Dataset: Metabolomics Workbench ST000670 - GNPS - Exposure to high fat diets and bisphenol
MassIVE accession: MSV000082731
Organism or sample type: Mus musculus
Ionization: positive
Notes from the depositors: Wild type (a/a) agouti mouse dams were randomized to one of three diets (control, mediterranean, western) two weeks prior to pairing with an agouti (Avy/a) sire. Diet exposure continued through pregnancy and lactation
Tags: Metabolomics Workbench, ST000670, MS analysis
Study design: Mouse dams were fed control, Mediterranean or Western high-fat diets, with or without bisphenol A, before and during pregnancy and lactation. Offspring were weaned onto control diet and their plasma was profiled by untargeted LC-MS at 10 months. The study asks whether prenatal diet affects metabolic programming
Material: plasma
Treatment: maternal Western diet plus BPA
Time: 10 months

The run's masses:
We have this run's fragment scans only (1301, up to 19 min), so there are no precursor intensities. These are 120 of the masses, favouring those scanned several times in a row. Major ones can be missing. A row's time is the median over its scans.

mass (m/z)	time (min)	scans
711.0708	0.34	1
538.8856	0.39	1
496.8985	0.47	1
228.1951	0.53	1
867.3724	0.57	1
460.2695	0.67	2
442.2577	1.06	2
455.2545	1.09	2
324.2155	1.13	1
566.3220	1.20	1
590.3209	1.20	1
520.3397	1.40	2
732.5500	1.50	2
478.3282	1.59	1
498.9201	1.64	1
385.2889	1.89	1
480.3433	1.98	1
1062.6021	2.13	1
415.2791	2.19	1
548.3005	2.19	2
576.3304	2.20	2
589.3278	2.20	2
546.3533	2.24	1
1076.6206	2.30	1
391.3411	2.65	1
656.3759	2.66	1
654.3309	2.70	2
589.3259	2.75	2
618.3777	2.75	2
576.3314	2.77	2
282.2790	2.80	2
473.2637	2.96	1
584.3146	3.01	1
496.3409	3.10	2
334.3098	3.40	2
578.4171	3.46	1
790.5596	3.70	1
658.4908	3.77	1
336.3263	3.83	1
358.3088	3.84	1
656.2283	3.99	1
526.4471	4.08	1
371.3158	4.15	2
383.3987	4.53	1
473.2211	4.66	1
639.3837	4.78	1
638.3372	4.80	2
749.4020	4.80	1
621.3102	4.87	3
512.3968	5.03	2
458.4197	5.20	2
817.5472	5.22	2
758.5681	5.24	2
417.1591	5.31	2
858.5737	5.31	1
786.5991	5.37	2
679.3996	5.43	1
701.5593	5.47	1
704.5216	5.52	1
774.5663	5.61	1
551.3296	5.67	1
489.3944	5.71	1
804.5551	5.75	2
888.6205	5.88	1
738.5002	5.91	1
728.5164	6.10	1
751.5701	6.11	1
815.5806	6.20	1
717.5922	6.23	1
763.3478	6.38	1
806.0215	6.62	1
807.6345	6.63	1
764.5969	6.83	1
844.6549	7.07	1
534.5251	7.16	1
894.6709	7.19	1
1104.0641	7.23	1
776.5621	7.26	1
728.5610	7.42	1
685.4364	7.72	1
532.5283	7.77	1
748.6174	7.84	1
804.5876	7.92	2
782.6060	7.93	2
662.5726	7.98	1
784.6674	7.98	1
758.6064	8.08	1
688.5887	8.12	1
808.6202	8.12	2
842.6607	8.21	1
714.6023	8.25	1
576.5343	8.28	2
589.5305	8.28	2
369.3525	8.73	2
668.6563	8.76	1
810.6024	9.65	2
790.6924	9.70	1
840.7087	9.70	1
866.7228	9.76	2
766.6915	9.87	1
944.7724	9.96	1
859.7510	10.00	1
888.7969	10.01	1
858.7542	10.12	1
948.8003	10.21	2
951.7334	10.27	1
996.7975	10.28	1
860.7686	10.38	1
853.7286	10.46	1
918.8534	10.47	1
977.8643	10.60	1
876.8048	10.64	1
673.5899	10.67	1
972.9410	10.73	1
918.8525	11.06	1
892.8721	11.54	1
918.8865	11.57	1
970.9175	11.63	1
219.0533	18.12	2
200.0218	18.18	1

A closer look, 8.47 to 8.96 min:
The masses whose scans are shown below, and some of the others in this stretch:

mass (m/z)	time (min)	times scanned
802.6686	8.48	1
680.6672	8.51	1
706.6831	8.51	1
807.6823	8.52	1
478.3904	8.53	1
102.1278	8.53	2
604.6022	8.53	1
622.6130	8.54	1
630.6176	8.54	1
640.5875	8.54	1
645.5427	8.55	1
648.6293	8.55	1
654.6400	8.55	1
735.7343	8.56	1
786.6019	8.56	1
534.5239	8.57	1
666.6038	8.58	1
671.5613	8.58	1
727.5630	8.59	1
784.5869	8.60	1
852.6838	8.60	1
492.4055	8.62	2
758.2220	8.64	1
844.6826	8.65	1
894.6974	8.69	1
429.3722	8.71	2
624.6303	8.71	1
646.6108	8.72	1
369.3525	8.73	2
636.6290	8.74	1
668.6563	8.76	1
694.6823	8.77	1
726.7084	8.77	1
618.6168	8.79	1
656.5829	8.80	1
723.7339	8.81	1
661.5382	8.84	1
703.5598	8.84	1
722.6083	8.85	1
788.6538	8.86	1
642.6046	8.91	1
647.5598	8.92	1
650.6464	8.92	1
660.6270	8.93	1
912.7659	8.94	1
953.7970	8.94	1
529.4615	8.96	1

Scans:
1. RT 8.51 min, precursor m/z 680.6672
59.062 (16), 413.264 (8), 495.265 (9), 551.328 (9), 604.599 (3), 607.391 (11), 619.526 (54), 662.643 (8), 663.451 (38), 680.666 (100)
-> Reads as inorganic or metal-containing ion. This scan alone may not settle the call. (p = 0.69)

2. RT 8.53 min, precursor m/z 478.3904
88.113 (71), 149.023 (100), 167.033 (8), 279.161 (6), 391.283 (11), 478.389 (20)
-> Best ion formula, uncertain: C29H52NO4+. (p = 0.83).
Annotated peaks: 88.113 C5H14N+; 149.023 C8H5O3+; 167.033 C8H7O4+; 279.161 C16H23O4+ (loss of C13H29N); 391.283 C24H39O4+ (loss of C5H13N); 478.389 precursor

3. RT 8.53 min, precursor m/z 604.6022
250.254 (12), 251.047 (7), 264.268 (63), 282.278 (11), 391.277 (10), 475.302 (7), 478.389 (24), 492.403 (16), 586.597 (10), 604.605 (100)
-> Ion formula C40H78NO2+; adduct and structure open. (p = 0.92).
Annotated peaks: 250.254 C17H32N+; 264.268 C18H34N+; 282.278 C18H36NO+; 604.605 precursor

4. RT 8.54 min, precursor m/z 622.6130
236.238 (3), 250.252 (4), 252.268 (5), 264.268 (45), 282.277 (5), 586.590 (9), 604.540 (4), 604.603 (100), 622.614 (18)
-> The fragments point to ceramide: Cer 18:1;O2/22:0, C40H79NO3, [M+H]+. Double-bond positions are not determined.
Annotated peaks: 252.268 C17H34N+; 264.268 C18H34N+; 282.277 C18H36NO+; 586.590 C40H76NO+ (loss of 2 H2O); 604.603 C40H78NO2+ (loss of H2O); 622.614 precursor

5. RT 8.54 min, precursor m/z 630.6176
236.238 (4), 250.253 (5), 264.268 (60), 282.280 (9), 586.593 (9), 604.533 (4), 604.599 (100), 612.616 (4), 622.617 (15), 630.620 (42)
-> Best ion formula, uncertain: C42H80NO2+. (p = 0.77). Likely class: Sphingolipids. This scan alone may not settle the call.
Annotated peaks: 250.253 C17H32N+; 264.268 C18H34N+; 282.280 C18H36NO+; 586.593 C40H76NO+ (loss of C2H4O); 604.599 C40H78NO2+ (loss of C2H2); 630.620 precursor

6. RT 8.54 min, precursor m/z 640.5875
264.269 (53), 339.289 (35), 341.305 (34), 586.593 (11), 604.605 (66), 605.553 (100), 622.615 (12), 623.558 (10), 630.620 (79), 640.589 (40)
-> Ion formula C39H78NO5+; adduct and structure open. (p = 1.00). Likely class: Glycerolipids.
Annotated peaks: 264.269 C18H34N+; 339.289 C21H39O3+; 341.305 C21H41O3+; 605.553 C39H73O4+ (loss of H2O + NH3); 623.558 C39H75O5+ (loss of NH3); 640.589 precursor

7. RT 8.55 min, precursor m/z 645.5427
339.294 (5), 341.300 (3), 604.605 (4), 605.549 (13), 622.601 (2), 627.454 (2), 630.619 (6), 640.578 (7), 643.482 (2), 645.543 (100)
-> Ion formula C39H74NaO5+; adduct and structure open. This ion alone may not settle the call.

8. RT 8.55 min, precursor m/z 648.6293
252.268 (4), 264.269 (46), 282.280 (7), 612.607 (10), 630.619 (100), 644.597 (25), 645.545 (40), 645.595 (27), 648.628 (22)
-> Fragments are those of a ceramide. Mass fits Cer 18:1;O2/24:1, C42H81NO3, as [M+H]+.
Annotated peaks: 264.269 C18H34N+; 282.280 C18H36NO+; 612.607 C42H78NO+ (loss of 2 H2O); 630.619 C42H80NO2+ (loss of H2O); 648.628 precursor

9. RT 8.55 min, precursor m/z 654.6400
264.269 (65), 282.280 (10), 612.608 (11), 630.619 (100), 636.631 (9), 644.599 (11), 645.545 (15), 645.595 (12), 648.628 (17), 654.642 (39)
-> Best ion formula, uncertain: C41H84NO4+. Some main peaks are unassigned, so the spectrum may be mixed.

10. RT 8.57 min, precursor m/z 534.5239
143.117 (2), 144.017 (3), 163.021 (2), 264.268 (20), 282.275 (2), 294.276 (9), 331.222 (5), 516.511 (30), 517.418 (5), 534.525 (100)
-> Best ion formula, uncertain: C35H68NO2+. This scan alone may not settle the call. (p = 0.89).
Annotated peaks: 264.268 C18H34N+; 516.511 C35H66NO+ (loss of H2O); 534.525 precursor

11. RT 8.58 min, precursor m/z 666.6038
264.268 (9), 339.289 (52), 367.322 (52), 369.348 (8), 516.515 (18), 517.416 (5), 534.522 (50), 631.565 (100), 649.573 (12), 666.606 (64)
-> Ion formula C41H80NO5+; adduct and structure open. (p = 1.00). Likely class: Glycerolipids.
Annotated peaks: 264.268 C18H34N+; 339.289 C21H39O3+; 367.322 C23H43O3+; 516.515 C35H66NO+ (loss of C6H14O4); 534.522 C35H68NO2+ (loss of C6H12O3); 631.565 C41H75O4+ (loss of H2O + NH3); 649.573 C41H77O5+ (loss of NH3); 666.606 precursor

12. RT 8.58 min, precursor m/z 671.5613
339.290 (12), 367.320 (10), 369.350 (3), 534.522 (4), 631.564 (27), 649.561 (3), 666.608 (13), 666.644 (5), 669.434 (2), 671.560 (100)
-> Best ion formula, uncertain: C41H76NaO5+. (p = 0.54)

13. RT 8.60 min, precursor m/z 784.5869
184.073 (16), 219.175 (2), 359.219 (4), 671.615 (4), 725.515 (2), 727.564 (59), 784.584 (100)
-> Ion C44H83NO8P+, likely [M+H]+ of C44H82NO8P; structure open. (p = 0.76).
Annotated peaks: 184.073 C5H15NO4P+; 359.219 C15H36O7P+; 725.515 C41H74O8P+ (loss of C3H9N); 727.564 C42H80O7P+ (loss of C2H3NO); 784.584 precursor

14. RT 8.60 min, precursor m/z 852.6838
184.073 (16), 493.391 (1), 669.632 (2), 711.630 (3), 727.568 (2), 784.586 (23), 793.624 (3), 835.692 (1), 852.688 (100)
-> ether phosphatidylcholine; PC O-42:4; C50H94NO7P; [M+H]+. Only the total of carbons and double bonds is known.
Annotated peaks: 184.073 C5H15NO4P+; 711.630 C47H83O4+; 727.568 C42H80O7P+ (loss of C8H15N); 852.688 precursor

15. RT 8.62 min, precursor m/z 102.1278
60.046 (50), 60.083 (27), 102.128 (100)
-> Best ion formula, uncertain: C6H16N+.

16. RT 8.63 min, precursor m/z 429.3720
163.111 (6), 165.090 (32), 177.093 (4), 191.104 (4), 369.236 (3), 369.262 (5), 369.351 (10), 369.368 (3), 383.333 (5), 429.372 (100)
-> Ion formula C29H49O2+; adduct and structure open. (p = 0.98).
Annotated peaks: 163.111 C11H15O+; 165.090 C10H13O2+; 369.351 C27H45+ (loss of C2H4O2); 383.333 C27H43O+ (loss of C2H6O); 429.372 precursor

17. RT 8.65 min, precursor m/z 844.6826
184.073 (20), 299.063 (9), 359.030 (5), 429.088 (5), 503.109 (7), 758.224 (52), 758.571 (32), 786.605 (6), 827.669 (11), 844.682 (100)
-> Best ion formula, uncertain: C48H95NO8P+.

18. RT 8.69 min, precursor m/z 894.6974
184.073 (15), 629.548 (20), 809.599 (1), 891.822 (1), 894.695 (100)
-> Level 3: PC 44:4 | C52H96NO8P | [M+H]+.
Annotated peaks: 184.073 C5H15NO4P+; 629.548 C41H73O4+; 894.695 precursor

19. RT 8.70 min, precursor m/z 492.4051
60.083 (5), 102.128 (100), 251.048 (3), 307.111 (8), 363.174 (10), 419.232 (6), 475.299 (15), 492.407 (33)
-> Ion formula C30H54NO4+; adduct and structure open. This scan alone may not settle the call. (p = 0.91)

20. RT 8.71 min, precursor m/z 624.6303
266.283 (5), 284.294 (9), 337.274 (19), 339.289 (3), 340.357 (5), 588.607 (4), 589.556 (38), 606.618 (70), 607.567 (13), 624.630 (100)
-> Ion formula C40H82NO3+; adduct and structure open. (p = 1.00). Likely class: Sphingolipids.
Annotated peaks: 266.283 C18H36N+; 284.294 C18H38NO+; 340.357 C22H46NO+; 588.607 C40H78NO+ (loss of 2 H2O); 606.618 C40H80NO2+ (loss of H2O); 624.630 precursor

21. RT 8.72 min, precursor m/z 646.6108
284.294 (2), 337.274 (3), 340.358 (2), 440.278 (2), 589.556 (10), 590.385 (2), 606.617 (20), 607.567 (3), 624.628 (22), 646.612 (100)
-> Best ion formula, uncertain: C40H81NNaO3+. (p = 0.57).
Annotated peaks: 284.294 C18H38NO+; 340.358 C22H46NO+; 589.556 C37H74NaO3+ (loss of C3H7N); 606.617 C40H80NO2+ (loss of HNaO); 646.612 precursor

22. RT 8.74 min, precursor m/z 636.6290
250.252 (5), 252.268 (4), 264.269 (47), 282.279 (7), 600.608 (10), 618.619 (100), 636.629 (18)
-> The fragments point to ceramide: Cer 18:1;O2/23:0, C41H81NO3, [M+H]+.
Annotated peaks: 250.252 C17H32N+; 264.269 C18H34N+; 282.279 C18H36NO+; 600.608 C41H78NO+ (loss of 2 H2O); 618.619 C41H80NO2+ (loss of H2O); 636.629 precursor

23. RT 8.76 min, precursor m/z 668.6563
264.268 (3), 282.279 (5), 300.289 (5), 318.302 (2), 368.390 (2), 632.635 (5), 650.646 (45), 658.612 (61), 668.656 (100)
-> Ion formula C42H86NO4+; adduct and structure open.

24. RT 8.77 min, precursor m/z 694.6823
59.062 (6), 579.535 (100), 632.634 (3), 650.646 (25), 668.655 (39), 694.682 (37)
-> Reads as inorganic or metal-containing ion. (p = 0.80)

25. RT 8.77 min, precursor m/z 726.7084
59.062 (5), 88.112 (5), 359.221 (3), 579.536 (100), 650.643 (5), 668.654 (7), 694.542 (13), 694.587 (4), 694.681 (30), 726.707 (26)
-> Best ion formula, uncertain: C49H92NO2+. This scan alone may not settle the call. Some main peaks are unassigned, so the spectrum may be mixed.

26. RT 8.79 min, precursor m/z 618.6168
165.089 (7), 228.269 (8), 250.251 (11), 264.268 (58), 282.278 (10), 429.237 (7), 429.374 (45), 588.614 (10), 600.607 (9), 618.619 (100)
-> Appears at about the same time as scan 22, and the two masses fit one molecule, C41H81NO3, as [M+H]+ there and [M+H-H2O]+ here. The ion is then C41H80NO2+.
Annotated peaks: 228.269 C15H34N+; 264.268 C18H34N+; 282.278 C18H36NO+; 600.607 C41H78NO+ (loss of H2O); 618.619 precursor

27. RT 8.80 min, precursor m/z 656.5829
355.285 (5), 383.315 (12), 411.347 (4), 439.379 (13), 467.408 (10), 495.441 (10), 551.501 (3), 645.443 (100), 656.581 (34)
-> Ion formula C39H78NO6+; adduct and structure open. Some main peaks are unassigned, so the spectrum may be mixed.

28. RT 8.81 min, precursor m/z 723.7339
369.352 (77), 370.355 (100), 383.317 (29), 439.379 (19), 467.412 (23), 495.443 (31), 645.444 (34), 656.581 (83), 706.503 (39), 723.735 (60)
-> Unassigned.

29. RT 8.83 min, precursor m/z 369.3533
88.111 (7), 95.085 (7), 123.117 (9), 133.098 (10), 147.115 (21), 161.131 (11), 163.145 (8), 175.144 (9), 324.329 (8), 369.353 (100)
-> Best ion formula, uncertain: C27H45+.

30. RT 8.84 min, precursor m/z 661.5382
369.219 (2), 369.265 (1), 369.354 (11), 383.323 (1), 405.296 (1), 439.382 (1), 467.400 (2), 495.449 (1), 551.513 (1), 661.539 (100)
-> Best ion formula, uncertain: C39H74NaO6+. This ion alone may not settle the call.

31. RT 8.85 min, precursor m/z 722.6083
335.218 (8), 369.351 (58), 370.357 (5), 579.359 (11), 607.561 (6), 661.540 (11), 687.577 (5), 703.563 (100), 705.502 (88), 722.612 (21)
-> Ion formula C47H80NO4+; adduct and structure open. This scan alone may not settle the call. Some main peaks are unassigned, so the spectrum may be mixed.

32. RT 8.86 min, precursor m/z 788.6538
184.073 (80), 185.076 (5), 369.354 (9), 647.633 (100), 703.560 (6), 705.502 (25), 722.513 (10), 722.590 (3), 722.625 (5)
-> Ion formula C45H91NO7P+; adduct and structure open. (p = 0.99). Likely class: Glycerophospholipids.
Annotated peaks: 184.073 C5H15NO4P+; 369.354 C27H45+; 647.633 C43H83O3+ (loss of C2H8NO4P); 703.560 C40H80O7P+ (loss of C5H11N)

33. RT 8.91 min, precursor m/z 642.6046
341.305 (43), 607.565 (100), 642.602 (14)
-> Level 3: DG 18:0_18:0 | C39H76O5 | [M+NH4]+.
Annotated peaks: 341.305 C21H41O3+; 607.565 C39H75O4+ (loss of H2O + NH3); 642.602 precursor

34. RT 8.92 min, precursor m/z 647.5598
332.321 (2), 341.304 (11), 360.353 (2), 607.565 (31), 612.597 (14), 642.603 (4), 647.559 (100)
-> Comes out with scan 33, and together they fit one molecule, C39H76O5, as [M+NH4]+ there and [M+Na]+ here. The ion is then C39H76NaO5+.
Annotated peaks: 341.304 C21H41O3+; 647.559 precursor

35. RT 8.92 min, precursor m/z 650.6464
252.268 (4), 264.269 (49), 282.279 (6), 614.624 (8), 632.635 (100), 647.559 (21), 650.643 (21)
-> Level 3: Cer 18:1;O2/24:0 | C42H83NO3 | [M+H]+.
Annotated peaks: 264.269 C18H34N+; 282.279 C18H36NO+; 614.624 C42H80NO+ (loss of 2 H2O); 632.635 C42H82NO2+ (loss of H2O); 650.643 precursor

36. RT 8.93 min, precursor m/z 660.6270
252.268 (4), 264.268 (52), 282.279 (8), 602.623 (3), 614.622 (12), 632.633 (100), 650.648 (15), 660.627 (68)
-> Likely the lipid Cer 41:0;O2 (C41H83NO3, [M+Na]+). This ion alone may not settle the call. (p = 0.76).
Annotated peaks: 252.268 C17H34N+; 282.279 C18H36NO+; 614.622 C40H81NNaO+ (loss of CH2O2); 632.633 C40H83NNaO2+ (loss of CO); 660.627 precursor

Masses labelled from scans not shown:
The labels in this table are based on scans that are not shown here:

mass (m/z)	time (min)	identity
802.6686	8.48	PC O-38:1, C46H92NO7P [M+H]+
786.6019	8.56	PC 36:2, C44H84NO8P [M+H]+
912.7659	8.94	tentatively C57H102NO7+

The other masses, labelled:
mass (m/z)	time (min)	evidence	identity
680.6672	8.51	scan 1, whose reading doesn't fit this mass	not assigned
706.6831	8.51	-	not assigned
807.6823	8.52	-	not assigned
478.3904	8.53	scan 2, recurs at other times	tentatively C29H52NO4+ (perhaps background, or a peak's tail)
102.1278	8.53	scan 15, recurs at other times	tentatively C6H16N+ (perhaps background, or a peak's tail)
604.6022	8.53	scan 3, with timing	probably [M+H-H2O]+ of the molecule that gives 622.6130 (Cer 18:1;O2/22:0)
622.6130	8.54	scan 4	Cer 18:1;O2/22:0, C40H79NO3 [M+H]+
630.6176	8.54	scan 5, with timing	probably [M+H-H2O]+ of the molecule that gives 648.6293 (Cer 18:1;O2/24:1)
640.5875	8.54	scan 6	C39H78NO5+
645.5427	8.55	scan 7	probably C39H74NaO5+
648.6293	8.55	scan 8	Cer 18:1;O2/24:1, C42H81NO3 [M+H]+
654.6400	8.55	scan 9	tentatively C41H84NO4+ (the spectrum may be mixed)
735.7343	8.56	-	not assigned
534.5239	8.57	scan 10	tentatively C35H68NO2+
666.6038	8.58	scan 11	C41H80NO5+
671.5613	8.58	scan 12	tentatively C41H76NaO5+
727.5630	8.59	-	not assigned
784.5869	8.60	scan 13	probably C44H82NO8P [M+H]+
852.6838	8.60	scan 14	PC O-42:4, C50H94NO7P [M+H]+
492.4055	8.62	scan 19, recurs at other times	probably C30H54NO4+ (perhaps background, or a peak's tail)
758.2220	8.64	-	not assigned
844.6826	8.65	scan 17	tentatively C48H95NO8P+
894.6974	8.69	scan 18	PC 44:4, C52H96NO8P [M+H]+
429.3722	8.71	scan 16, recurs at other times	C29H49O2+ (perhaps background, or a peak's tail)
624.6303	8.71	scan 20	C40H82NO3+
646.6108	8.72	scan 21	tentatively C40H81NNaO3+
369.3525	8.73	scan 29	tentatively C27H45+
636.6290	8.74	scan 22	Cer 18:1;O2/23:0, C41H81NO3 [M+H]+
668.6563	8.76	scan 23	probably C42H86NO4+
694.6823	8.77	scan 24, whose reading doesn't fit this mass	not assigned
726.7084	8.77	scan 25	tentatively C49H92NO2+ (the spectrum may be mixed)
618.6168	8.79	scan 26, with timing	probably [M+H-H2O]+ of the molecule that gives 636.6290 (Cer 18:1;O2/23:0)
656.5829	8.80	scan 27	probably C39H78NO6+ (the spectrum may be mixed)
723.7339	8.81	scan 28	not assigned
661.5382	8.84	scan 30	tentatively C39H74NaO6+
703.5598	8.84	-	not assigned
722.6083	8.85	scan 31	probably C47H80NO4+ (the spectrum may be mixed)
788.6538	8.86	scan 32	C45H91NO7P+
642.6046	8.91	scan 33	DG 18:0_18:0, C39H76O5 [M+NH4]+
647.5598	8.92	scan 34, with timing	probably [M+Na]+ of the molecule that gives 642.6046 (DG 18:0_18:0)
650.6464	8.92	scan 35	Cer 18:1;O2/24:0, C42H83NO3 [M+H]+
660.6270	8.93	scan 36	likely Cer 41:0;O2, C41H83NO3 [M+Na]+
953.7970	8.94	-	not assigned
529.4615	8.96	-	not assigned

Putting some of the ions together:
- At 8.54 min, 2 masses probably come from one molecule, Cer 18:1;O2/22:0 (C40H79NO3): 622.6130 [M+H]+ and 604.6022 [M+H-H2O]+.
- At 8.55 min, 2 masses probably come from one molecule, Cer 18:1;O2/24:1 (C42H81NO3): 648.6293 [M+H]+ and 630.6176 [M+H-H2O]+.
- At 8.74 min, 2 masses probably come from one molecule, Cer 18:1;O2/23:0 (C41H81NO3): 636.6290 [M+H]+ and 618.6168 [M+H-H2O]+.
- At 8.91 min, 2 masses probably come from one molecule, DG 18:0_18:0 (C39H76O5): 642.6046 [M+NH4]+ and 647.5598 [M+Na]+.